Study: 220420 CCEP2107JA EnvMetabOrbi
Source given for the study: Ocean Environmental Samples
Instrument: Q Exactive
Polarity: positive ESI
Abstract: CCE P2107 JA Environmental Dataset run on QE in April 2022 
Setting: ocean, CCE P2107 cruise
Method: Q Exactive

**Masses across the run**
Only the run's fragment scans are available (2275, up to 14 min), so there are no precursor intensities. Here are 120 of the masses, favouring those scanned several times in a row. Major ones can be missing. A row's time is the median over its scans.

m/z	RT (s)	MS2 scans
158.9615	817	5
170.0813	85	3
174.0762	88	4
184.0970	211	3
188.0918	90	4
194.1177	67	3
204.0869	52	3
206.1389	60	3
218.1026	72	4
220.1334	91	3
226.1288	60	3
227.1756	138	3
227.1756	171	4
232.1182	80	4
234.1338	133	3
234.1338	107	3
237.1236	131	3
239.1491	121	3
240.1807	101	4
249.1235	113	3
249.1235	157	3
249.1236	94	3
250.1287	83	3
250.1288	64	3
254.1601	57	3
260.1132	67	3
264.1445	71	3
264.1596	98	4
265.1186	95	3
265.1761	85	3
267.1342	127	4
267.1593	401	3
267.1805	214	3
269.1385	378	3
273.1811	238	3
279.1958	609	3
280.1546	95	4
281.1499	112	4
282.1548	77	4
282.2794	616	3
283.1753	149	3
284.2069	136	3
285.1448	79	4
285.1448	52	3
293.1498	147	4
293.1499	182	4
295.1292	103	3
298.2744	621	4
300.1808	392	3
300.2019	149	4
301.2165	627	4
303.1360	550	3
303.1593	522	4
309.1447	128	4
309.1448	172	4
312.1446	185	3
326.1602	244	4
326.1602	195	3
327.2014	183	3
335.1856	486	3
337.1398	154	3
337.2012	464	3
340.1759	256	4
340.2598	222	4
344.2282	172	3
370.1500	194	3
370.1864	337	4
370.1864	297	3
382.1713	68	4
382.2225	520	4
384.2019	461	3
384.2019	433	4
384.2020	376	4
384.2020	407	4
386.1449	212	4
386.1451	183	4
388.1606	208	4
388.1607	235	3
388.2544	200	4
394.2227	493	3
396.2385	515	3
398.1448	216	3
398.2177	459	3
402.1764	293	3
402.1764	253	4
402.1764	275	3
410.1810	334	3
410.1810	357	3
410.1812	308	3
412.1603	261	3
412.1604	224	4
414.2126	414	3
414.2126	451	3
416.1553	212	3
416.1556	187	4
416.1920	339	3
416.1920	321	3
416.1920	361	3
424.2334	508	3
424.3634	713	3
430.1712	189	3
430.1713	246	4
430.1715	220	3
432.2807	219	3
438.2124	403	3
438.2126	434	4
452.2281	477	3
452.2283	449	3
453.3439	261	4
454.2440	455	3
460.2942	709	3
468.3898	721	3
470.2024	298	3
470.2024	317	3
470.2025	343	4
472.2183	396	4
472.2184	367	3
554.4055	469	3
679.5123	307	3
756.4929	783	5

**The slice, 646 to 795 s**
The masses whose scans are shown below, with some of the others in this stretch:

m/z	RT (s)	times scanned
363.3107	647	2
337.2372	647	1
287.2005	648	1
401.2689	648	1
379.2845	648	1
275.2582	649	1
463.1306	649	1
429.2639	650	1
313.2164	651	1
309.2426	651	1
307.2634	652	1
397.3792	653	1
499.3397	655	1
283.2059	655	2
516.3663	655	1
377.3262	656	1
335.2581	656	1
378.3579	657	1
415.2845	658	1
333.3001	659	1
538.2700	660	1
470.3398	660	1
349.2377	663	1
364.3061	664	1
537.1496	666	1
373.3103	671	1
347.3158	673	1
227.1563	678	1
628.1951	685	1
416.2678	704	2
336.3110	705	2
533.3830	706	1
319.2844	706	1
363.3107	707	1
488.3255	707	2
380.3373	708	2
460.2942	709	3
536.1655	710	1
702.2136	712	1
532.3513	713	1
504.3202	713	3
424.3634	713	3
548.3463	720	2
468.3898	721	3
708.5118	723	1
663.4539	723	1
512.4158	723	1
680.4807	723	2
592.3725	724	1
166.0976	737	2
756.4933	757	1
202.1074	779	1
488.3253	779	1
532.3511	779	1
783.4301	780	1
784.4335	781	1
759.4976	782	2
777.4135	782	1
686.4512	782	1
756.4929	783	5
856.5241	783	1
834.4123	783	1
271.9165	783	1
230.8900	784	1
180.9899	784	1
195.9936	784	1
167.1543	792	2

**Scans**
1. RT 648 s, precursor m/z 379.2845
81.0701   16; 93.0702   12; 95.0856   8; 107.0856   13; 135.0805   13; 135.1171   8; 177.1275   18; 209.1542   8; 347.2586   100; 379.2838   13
Ion formula C23H39O4+; adduct and structure open.
Peak assignments: 81.0701 C6H9+; 93.0702 C7H9+; 95.0856 C7H11+; 107.0856 C8H11+; 135.0805 C9H11O+; 135.1171 C10H15+; 177.1275 C12H17O+; 209.1542 C13H21O2+; 347.2586 C22H35O3+ loss of CH4O; 379.2838 C23H39O4+ (precursor)

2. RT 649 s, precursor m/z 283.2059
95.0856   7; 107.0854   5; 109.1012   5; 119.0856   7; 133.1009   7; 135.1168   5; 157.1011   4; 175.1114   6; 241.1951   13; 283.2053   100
Ion formula C20H27O+; adduct and structure open. Possibly formed in the source.
Peak assignments: 95.0856 C7H11+; 107.0854 C8H11+; 109.1012 C8H13+; 119.0856 C9H11+; 133.1009 C10H13+; 135.1168 C10H15+; 157.1011 C12H13+; 175.1114 C12H15O+; 241.1951 C18H25+ loss of C2H2O; 283.2053 C20H27O+ (precursor)

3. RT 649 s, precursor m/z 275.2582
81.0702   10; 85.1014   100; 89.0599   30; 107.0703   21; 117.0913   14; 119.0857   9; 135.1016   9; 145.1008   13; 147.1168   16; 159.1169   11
[M+H]+ of C16H34O3; a weak lead is 2-(2-dodecoxyethoxy)ethanol, CCCCCCCCCCCCOCCOCCO or something close to it.
Peak assignments: 81.0702 C6H9+; 85.1014 C6H13+; 107.0703 C4H11O3+; 117.0913 C6H13O2+; 135.1016 C6H15O3+

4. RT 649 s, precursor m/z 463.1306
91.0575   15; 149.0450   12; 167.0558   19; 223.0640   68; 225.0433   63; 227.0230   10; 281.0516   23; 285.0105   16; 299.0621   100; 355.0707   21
C23H25F3N2O5S, [M+H-2H2O]+, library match (level 2). SMILES CC1CN(c2ccc(OC(F)(F)F)cc2)CC(C)N1S(=O)(=O)c1cccc2c1CC(C(=O)O)C2 Regioisomers cannot be ruled out by MS2.
Peak assignments: 91.0575 C4H11S+; 281.0516 C16H7F2N2O+; 299.0621 C16H9F2N2O2+; 355.0707 C19H13F2N2OS+

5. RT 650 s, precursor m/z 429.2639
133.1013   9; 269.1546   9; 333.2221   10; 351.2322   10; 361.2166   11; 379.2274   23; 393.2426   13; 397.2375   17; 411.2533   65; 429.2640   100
Ion formula C26H37O5+; adduct and structure open.
Peak assignments: 133.1013 C10H13+; 269.1546 C18H21O2+; 333.2221 C24H29O+; 351.2322 C24H31O2+ loss of C2H6O3; 361.2166 C25H29O2+; 379.2274 C25H31O3+; 393.2426 C26H33O3+ loss of 2 H2O; 397.2375 C25H33O4+ loss of CH4O; 411.2533 C26H35O4+ loss of H2O; 429.2640 C26H37O5+ (precursor)

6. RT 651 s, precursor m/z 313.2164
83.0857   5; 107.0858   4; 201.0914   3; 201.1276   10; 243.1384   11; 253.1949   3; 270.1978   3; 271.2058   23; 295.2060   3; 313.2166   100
Ion formula C21H29O2+; adduct and structure open.
Peak assignments: 83.0857 C6H11+; 107.0858 C8H11+; 201.0914 C13H13O2+; 201.1276 C14H17O+; 243.1384 C16H19O2+ loss of C5H10; 253.1949 C19H25+ loss of C2H4O2; 270.1978 C19H26O+•; 271.2058 C19H27O+ loss of C2H2O; 295.2060 C21H27O+ loss of H2O; 313.2166 C21H29O2+ (precursor)

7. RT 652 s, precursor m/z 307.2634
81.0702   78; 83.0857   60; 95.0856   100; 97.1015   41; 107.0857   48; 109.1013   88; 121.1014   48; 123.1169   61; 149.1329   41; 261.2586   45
Likely formula C20H34O2 ([M+H]+, ion C20H35O2+).
Peak assignments: 81.0702 C6H9+; 83.0857 C6H11+; 95.0856 C7H11+; 97.1015 C7H13+; 107.0857 C8H11+; 109.1013 C8H13+; 121.1014 C9H13+; 123.1169 C9H15+; 149.1329 C11H17+; 261.2586 C19H33+ loss of CH2O2

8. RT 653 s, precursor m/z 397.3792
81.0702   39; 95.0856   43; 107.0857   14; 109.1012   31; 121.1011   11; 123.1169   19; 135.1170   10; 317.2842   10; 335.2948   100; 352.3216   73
Neutral losses: C2H7N to 352.3216. Low-mass fragments fit 135.1170 C10H15+, 123.1169 C9H15+, 121.1011 C9H13+, 109.1012 C8H13+, 107.0857 C8H11+, 95.0856 C7H11+, 81.0702 C6H9+. Tentative formulas, best first: C24H49N2O2+, score 0.23.

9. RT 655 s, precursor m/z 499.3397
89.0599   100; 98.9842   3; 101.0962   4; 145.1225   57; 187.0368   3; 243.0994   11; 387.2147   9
Likely formula C24H51O8P ([M+H]+, ion C24H52O8P+). Likely class: Organic phosphoric acids and derivatives.
Peak assignments: 89.0599 C4H9O2+; 145.1225 C8H17O2+; 243.0994 C8H20O6P+; 387.2147 C16H36O8P+

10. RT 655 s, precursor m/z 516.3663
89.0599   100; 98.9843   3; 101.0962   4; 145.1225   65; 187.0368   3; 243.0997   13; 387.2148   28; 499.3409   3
Comes out with scan 9, and the two masses fit one molecule, C24H51O8P, as [M+H]+ there and [M+NH4]+ here. So this ion is probably C24H55NO8P+.
Peak assignments: 89.0599 C4H9O2+; 145.1225 C8H17O2+; 243.0997 C8H20O6P+; 387.2148 C16H36O8P+

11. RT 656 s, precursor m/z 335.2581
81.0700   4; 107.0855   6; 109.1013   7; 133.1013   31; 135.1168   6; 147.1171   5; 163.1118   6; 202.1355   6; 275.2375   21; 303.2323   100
Likely formula C21H34O3 ([M+H]+, ion C21H35O3+).
Peak assignments: 107.0855 C8H11+; 109.1013 C8H13+; 133.1013 C10H13+; 135.1168 C10H15+; 147.1171 C11H15+; 163.1118 C11H15O+; 275.2375 C19H31O+ loss of C2H4O2; 303.2323 C20H31O2+ loss of CH4O

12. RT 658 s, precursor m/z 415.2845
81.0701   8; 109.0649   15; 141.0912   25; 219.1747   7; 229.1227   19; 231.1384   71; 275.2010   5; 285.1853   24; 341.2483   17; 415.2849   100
Ion formula C26H39O4+; adduct and structure open.
Peak assignments: 81.0701 C6H9+; 109.0649 C7H9O+; 141.0912 C8H13O2+; 219.1747 C15H23O+; 229.1227 C15H17O2+; 231.1384 C15H19O2+; 275.2010 C18H27O2+; 285.1853 C19H25O2+; 341.2483 C23H33O2+ loss of C3H6O2; 415.2849 C26H39O4+ (precursor)

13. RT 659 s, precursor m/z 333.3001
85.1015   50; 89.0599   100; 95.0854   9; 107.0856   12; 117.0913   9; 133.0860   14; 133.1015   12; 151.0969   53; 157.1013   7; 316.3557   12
Likely formula C19H40O4 ([M+H]+, ion C19H41O4+). Likely class: Organooxygen compounds.
Peak assignments: 85.1015 C6H13+; 95.0854 C7H11+; 107.0856 C8H11+; 117.0913 C6H13O2+; 133.1015 C10H13+; 151.0969 C6H15O4+
Structure candidates for C19H40O4 [M+H]+, most likely first: 2-[2-(2-tridecoxyethoxy)ethoxy]ethanol, CCCCCCCCCCCCCOCCOCCOCCO 51%; something else 49%

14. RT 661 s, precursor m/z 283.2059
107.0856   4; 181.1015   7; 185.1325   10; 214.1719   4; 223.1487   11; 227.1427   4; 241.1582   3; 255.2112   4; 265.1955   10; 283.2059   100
Ion formula C20H27O+; adduct and structure open.
Peak assignments: 107.0856 C8H11+; 181.1015 C14H13+; 185.1325 C14H17+ loss of C6H10O; 214.1719 C16H22+•; 223.1487 C17H19+ loss of C3H8O; 227.1427 C16H19O+ loss of C4H8; 241.1582 C17H21O+ loss of C3H6; 255.2112 C19H27+ loss of CO; 265.1955 C20H25+ loss of H2O; 283.2059 C20H27O+ (precursor)

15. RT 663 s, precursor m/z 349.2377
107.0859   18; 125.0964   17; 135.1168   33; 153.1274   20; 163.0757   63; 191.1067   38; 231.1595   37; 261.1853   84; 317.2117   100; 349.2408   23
Likely formula C21H32O4 ([M+H]+, ion C21H33O4+).
Peak assignments: 107.0859 C8H11+; 125.0964 C8H13O+; 135.1168 C10H15+; 153.1274 C10H17O+; 163.0757 C10H11O2+; 191.1067 C12H15O2+; 231.1595 C12H23O4+; 261.1853 C17H25O2+ loss of C4H8O2; 317.2117 C20H29O3+ loss of CH4O; 349.2408 C21H33O4+ (precursor)

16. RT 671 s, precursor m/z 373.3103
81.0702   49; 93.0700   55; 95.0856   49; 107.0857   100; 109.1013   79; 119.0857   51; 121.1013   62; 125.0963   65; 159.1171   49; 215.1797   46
Ion formula C25H41O2+; adduct and structure open.
Peak assignments: 81.0702 C6H9+; 93.0700 C7H9+; 95.0856 C7H11+; 107.0857 C8H11+; 109.1013 C8H13+; 119.0857 C9H11+; 121.1013 C9H13+; 125.0963 C8H13O+; 159.1171 C12H15+; 215.1797 C16H23+

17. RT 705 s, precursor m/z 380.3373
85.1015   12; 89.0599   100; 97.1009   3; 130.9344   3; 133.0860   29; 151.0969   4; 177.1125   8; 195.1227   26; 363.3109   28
[M+NH4]+ of C20H42O5; a weak lead is 3,6,9,12-Tetraoxatetracosan-1-ol, CCCCCCCCCCCCOCCOCCOCCOCCO or something close to it. Likely class: Organooxygen compounds.
Peak assignments: 85.1015 C6H13+; 151.0969 C6H15O4+; 195.1227 C8H19O5+; 363.3109 C20H43O5+ loss of NH3

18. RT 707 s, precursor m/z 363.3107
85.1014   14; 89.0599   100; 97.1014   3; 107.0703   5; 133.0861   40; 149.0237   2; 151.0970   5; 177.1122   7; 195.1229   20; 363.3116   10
Elutes with scan 17, and together they fit one molecule, C20H42O5, as [M+NH4]+ there and [M+H]+ here. The ion is then C20H43O5+.
Peak assignments: 85.1014 C6H13+; 107.0703 C4H11O3+; 151.0970 C6H15O4+; 195.1229 C8H19O5+; 363.3116 C20H43O5+ (precursor)

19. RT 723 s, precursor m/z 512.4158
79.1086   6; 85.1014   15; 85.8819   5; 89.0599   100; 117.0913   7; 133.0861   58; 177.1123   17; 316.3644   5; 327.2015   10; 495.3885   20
Ion formula C26H58NO8+; adduct and structure open. Likely class: Organooxygen compounds.
Peak assignments: 85.1014 C6H13+; 89.0599 C4H9O2+; 117.0913 C6H13O2+; 133.0861 C6H13O3+; 177.1123 C8H17O4+; 327.2015 C14H31O8+; 495.3885 C26H55O8+ loss of NH3

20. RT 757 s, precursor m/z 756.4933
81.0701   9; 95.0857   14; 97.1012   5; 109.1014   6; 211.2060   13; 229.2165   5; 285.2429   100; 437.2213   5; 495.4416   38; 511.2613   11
sulfoquinovosyldiacylglycerol; SQDG 14:0_14:0; C37H70O12S; [M+NH4]+. The spectrum gives chain length, not branching or attachment site.
Peak assignments: 81.0701 C6H9+; 95.0857 C7H11+; 97.1012 C7H13+; 109.1014 C8H13+; 211.2060 C14H27O+; 229.2165 C14H29O2+; 285.2429 C17H33O3+; 437.2213 C20H37O8S+; 495.4416 C31H59O4+

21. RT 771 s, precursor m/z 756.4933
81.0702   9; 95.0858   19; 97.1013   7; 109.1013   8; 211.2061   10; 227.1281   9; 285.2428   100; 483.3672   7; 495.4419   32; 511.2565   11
[M+NH4]+ of SQDG 14:0_14:0, C37H70O12S (rule-based lipid annotation).
Peak assignments: 81.0702 C6H9+; 95.0858 C7H11+; 97.1013 C7H13+; 109.1013 C8H13+; 211.2061 C14H27O+; 227.1281 C12H19O4+; 285.2428 C17H33O3+; 495.4419 C31H59O4+; 511.2565 C23H43O10S+

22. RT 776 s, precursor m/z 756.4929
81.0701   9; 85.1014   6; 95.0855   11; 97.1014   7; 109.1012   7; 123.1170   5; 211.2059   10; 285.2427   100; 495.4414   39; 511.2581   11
The fragments point to sulfoquinovosyldiacylglycerol: SQDG 14:0_14:0, C37H70O12S, [M+NH4]+. Branching and the place of the chain on the backbone are not determined.
Peak assignments: 81.0701 C6H9+; 85.1014 C6H13+; 95.0855 C7H11+; 97.1014 C7H13+; 109.1012 C8H13+; 123.1170 C9H15+; 211.2059 C14H27O+; 285.2427 C17H33O3+; 495.4414 C31H59O4+; 511.2581 C23H43O10S+

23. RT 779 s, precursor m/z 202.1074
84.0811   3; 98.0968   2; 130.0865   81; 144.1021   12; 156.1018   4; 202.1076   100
Ion formula C9H16NO4+; adduct and structure open. Likely class: Carboxylic acids and derivatives.
Peak assignments: 84.0811 C5H10N+; 130.0865 C6H12NO2+ loss of C3H4O2; 144.1021 C7H14NO2+ loss of C2H2O2; 156.1018 C8H14NO2+ loss of CH2O2; 202.1076 C9H16NO4+ (precursor)

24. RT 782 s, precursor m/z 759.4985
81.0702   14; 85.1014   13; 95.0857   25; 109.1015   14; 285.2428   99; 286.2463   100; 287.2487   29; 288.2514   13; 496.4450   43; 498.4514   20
Low-mass fragments fit 109.1015 C8H13+, 95.0857 C7H11+, 85.1014 C6H13+, 81.0702 C6H9+.

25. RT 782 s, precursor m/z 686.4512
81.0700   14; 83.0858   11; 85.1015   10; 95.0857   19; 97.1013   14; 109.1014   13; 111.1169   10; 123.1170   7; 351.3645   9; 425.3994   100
Low-mass fragments fit 123.1170 C9H15+, 111.1169 C8H15+, 109.1014 C8H13+, 97.1013 C7H13+, 95.0857 C7H11+, 85.1015 C6H13+, 83.0858 C6H11+, 81.0700 C6H9+.

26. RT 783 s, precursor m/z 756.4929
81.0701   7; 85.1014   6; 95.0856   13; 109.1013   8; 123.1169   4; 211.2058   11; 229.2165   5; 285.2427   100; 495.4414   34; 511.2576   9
sulfoquinovosyldiacylglycerol; SQDG 14:0_14:0; C37H70O12S; [M+NH4]+.
Peak assignments: 81.0701 C6H9+; 85.1014 C6H13+; 95.0856 C7H11+; 109.1013 C8H13+; 123.1169 C9H15+; 211.2058 C14H27O+; 229.2165 C14H29O2+; 285.2427 C17H33O3+; 495.4414 C31H59O4+; 511.2576 C23H43O10S+

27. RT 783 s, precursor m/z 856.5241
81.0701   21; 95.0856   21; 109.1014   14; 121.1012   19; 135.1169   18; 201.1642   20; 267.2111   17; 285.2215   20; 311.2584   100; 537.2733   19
Low-mass fragments fit 135.1169 C10H15+, 121.1012 C9H13+, 109.1014 C8H13+, 95.0856 C7H11+, 81.0701 C6H9+.

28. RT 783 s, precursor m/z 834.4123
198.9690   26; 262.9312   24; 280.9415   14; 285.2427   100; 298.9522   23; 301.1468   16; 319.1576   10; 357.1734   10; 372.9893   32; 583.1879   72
No confident match or formula.

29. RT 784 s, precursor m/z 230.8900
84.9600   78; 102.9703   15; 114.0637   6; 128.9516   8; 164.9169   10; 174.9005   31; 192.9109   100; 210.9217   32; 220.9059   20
Likely inorganic or metal-containing ion.

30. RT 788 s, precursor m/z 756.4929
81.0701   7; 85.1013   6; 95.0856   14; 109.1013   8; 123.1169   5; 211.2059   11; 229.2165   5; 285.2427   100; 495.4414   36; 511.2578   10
Lipid: SQDG 14:0_14:0 (C37H70O12S, [M+NH4]+). Branching and the place of the chain on the backbone are not determined.
Peak assignments: 81.0701 C6H9+; 85.1013 C6H13+; 95.0856 C7H11+; 109.1013 C8H13+; 123.1169 C9H15+; 211.2059 C14H27O+; 229.2165 C14H29O2+; 285.2427 C17H33O3+; 495.4414 C31H59O4+; 511.2578 C23H43O10S+

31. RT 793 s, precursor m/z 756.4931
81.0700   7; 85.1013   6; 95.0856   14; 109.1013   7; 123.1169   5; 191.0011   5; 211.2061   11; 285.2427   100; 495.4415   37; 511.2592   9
[M+NH4]+ of SQDG 14:0_14:0, C37H70O12S (rule-based lipid annotation).
Peak assignments: 81.0700 C6H9+; 85.1013 C6H13+; 95.0856 C7H11+; 109.1013 C8H13+; 123.1169 C9H15+; 191.0011 C6H7O5S+; 211.2061 C14H27O+; 285.2427 C17H33O3+; 495.4415 C31H59O4+; 511.2592 C23H43O10S+

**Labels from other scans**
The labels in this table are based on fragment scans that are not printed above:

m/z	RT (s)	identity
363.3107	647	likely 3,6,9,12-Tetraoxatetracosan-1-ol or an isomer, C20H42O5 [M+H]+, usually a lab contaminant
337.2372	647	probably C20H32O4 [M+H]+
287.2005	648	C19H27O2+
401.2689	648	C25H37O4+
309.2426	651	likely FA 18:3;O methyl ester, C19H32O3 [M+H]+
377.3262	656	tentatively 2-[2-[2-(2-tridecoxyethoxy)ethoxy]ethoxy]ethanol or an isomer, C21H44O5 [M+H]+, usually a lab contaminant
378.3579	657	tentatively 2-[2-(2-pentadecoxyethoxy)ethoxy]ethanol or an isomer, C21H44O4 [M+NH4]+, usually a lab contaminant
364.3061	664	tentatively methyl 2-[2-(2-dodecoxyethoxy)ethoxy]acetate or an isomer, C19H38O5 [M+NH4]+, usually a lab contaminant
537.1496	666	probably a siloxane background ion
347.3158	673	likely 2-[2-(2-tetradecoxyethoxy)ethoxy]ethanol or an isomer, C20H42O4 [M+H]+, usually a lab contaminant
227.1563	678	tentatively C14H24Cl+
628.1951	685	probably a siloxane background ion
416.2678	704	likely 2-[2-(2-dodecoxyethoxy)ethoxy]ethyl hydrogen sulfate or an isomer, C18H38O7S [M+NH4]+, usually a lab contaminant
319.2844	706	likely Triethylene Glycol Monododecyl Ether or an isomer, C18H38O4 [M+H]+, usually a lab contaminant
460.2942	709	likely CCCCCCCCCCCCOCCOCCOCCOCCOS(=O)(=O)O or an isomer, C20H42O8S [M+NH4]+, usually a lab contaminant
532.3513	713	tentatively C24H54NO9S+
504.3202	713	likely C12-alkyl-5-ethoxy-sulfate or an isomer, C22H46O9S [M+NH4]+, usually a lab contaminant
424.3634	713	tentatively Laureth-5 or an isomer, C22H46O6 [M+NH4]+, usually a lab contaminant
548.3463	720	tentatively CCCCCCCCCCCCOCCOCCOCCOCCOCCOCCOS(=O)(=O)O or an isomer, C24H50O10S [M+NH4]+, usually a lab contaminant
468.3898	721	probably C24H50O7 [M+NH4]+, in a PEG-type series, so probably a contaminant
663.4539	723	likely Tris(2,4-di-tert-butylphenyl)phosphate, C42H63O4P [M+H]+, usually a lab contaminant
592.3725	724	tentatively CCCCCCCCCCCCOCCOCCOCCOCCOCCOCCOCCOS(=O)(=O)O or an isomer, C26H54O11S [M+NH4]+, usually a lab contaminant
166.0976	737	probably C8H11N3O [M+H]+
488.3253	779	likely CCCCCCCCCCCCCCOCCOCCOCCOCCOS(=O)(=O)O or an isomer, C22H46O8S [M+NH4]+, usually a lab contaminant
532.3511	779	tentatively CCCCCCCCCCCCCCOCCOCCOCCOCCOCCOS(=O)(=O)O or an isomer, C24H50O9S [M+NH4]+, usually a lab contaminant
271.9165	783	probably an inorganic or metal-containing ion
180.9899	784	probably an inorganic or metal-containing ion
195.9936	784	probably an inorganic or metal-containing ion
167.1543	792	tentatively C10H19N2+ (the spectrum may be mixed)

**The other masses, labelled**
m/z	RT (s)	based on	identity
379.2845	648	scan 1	C23H39O4+
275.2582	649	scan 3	tentatively 2-(2-dodecoxyethoxy)ethanol or an isomer, C16H34O3 [M+H]+, usually a lab contaminant
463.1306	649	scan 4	putatively CC1CN(c2ccc(OC(F)(F)F)cc2)CC(C)N1S(=O)(=O)c1cccc2c1CC(C(=O)O)C2, C23H25F3N2O5S [M+H-2H2O]+
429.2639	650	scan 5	C26H37O5+
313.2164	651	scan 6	C21H29O2+
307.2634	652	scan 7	probably C20H34O2 [M+H]+
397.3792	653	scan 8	no label
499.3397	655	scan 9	probably C24H51O8P [M+H]+
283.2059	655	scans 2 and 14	C20H27O+
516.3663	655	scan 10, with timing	probably [M+NH4]+ of the molecule that gives 499.3397 (C24H51O8P)
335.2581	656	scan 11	probably C21H34O3 [M+H]+
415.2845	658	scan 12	C26H39O4+
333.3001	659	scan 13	probably C19H40O4 [M+H]+
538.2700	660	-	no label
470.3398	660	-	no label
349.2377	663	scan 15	probably C21H32O4 [M+H]+
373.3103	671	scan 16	C25H41O2+
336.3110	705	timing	probably [M+NH4]+ of the molecule that gives 319.2844 (likely Triethylene Glycol Monododecyl Ether or an isomer), usually a lab contaminant
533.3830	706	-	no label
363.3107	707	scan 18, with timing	probably [M+H]+ of the molecule that gives 380.3373 (tentatively 3,6,9,12-Tetraoxatetracosan-1-ol or an isomer), usually a lab contaminant
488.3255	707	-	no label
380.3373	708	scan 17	tentatively 3,6,9,12-Tetraoxatetracosan-1-ol or an isomer, C20H42O5 [M+NH4]+, usually a lab contaminant
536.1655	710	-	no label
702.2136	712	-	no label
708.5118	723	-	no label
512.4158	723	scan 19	C26H58NO8+, in a PEG-type series, so probably a contaminant
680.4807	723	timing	probably [M+NH4]+ of the molecule that gives 663.4539 (likely Tris(2,4-di-tert-butylphenyl)phosphate), usually a lab contaminant
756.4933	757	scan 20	SQDG 14:0_14:0, C37H70O12S [M+NH4]+
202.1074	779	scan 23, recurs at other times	C9H16NO4+ (perhaps background, or a peak's tail)
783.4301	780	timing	probably [M+2Na-H]+ of the molecule that gives 756.4929 (SQDG 14:0_14:0)
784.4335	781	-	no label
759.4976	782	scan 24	no label
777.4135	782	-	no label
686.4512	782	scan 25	no label
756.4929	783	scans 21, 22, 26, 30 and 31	SQDG 14:0_14:0, C37H70O12S [M+NH4]+
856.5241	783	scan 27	no label
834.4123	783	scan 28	no label
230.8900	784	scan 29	probably an inorganic or metal-containing ion

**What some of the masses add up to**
- At 655 s, 2 masses probably come from one molecule, C24H51O8P: 499.3397 [M+H]+ and 516.3663 [M+NH4]+.
- At 706 s, 2 masses probably come from one molecule, likely Triethylene Glycol Monododecyl Ether or an isomer (C18H38O4), usually a lab contaminant: 319.2844 [M+H]+ and 336.3110 [M+NH4]+.
- At 708 s, 2 masses probably come from one molecule, tentatively 3,6,9,12-Tetraoxatetracosan-1-ol or an isomer (C20H42O5), usually a lab contaminant: 380.3373 [M+NH4]+ and 363.3107 [M+H]+.
- At 723 s, 2 masses probably come from one molecule, likely Tris(2,4-di-tert-butylphenyl)phosphate (C42H63O4P), usually a lab contaminant: 663.4539 [M+H]+ and 680.4807 [M+NH4]+.
- At 783 s, 2 masses probably come from one molecule, SQDG 14:0_14:0 (C37H70O12S): 756.4929 [M+NH4]+ and 783.4301 [M+2Na-H]+.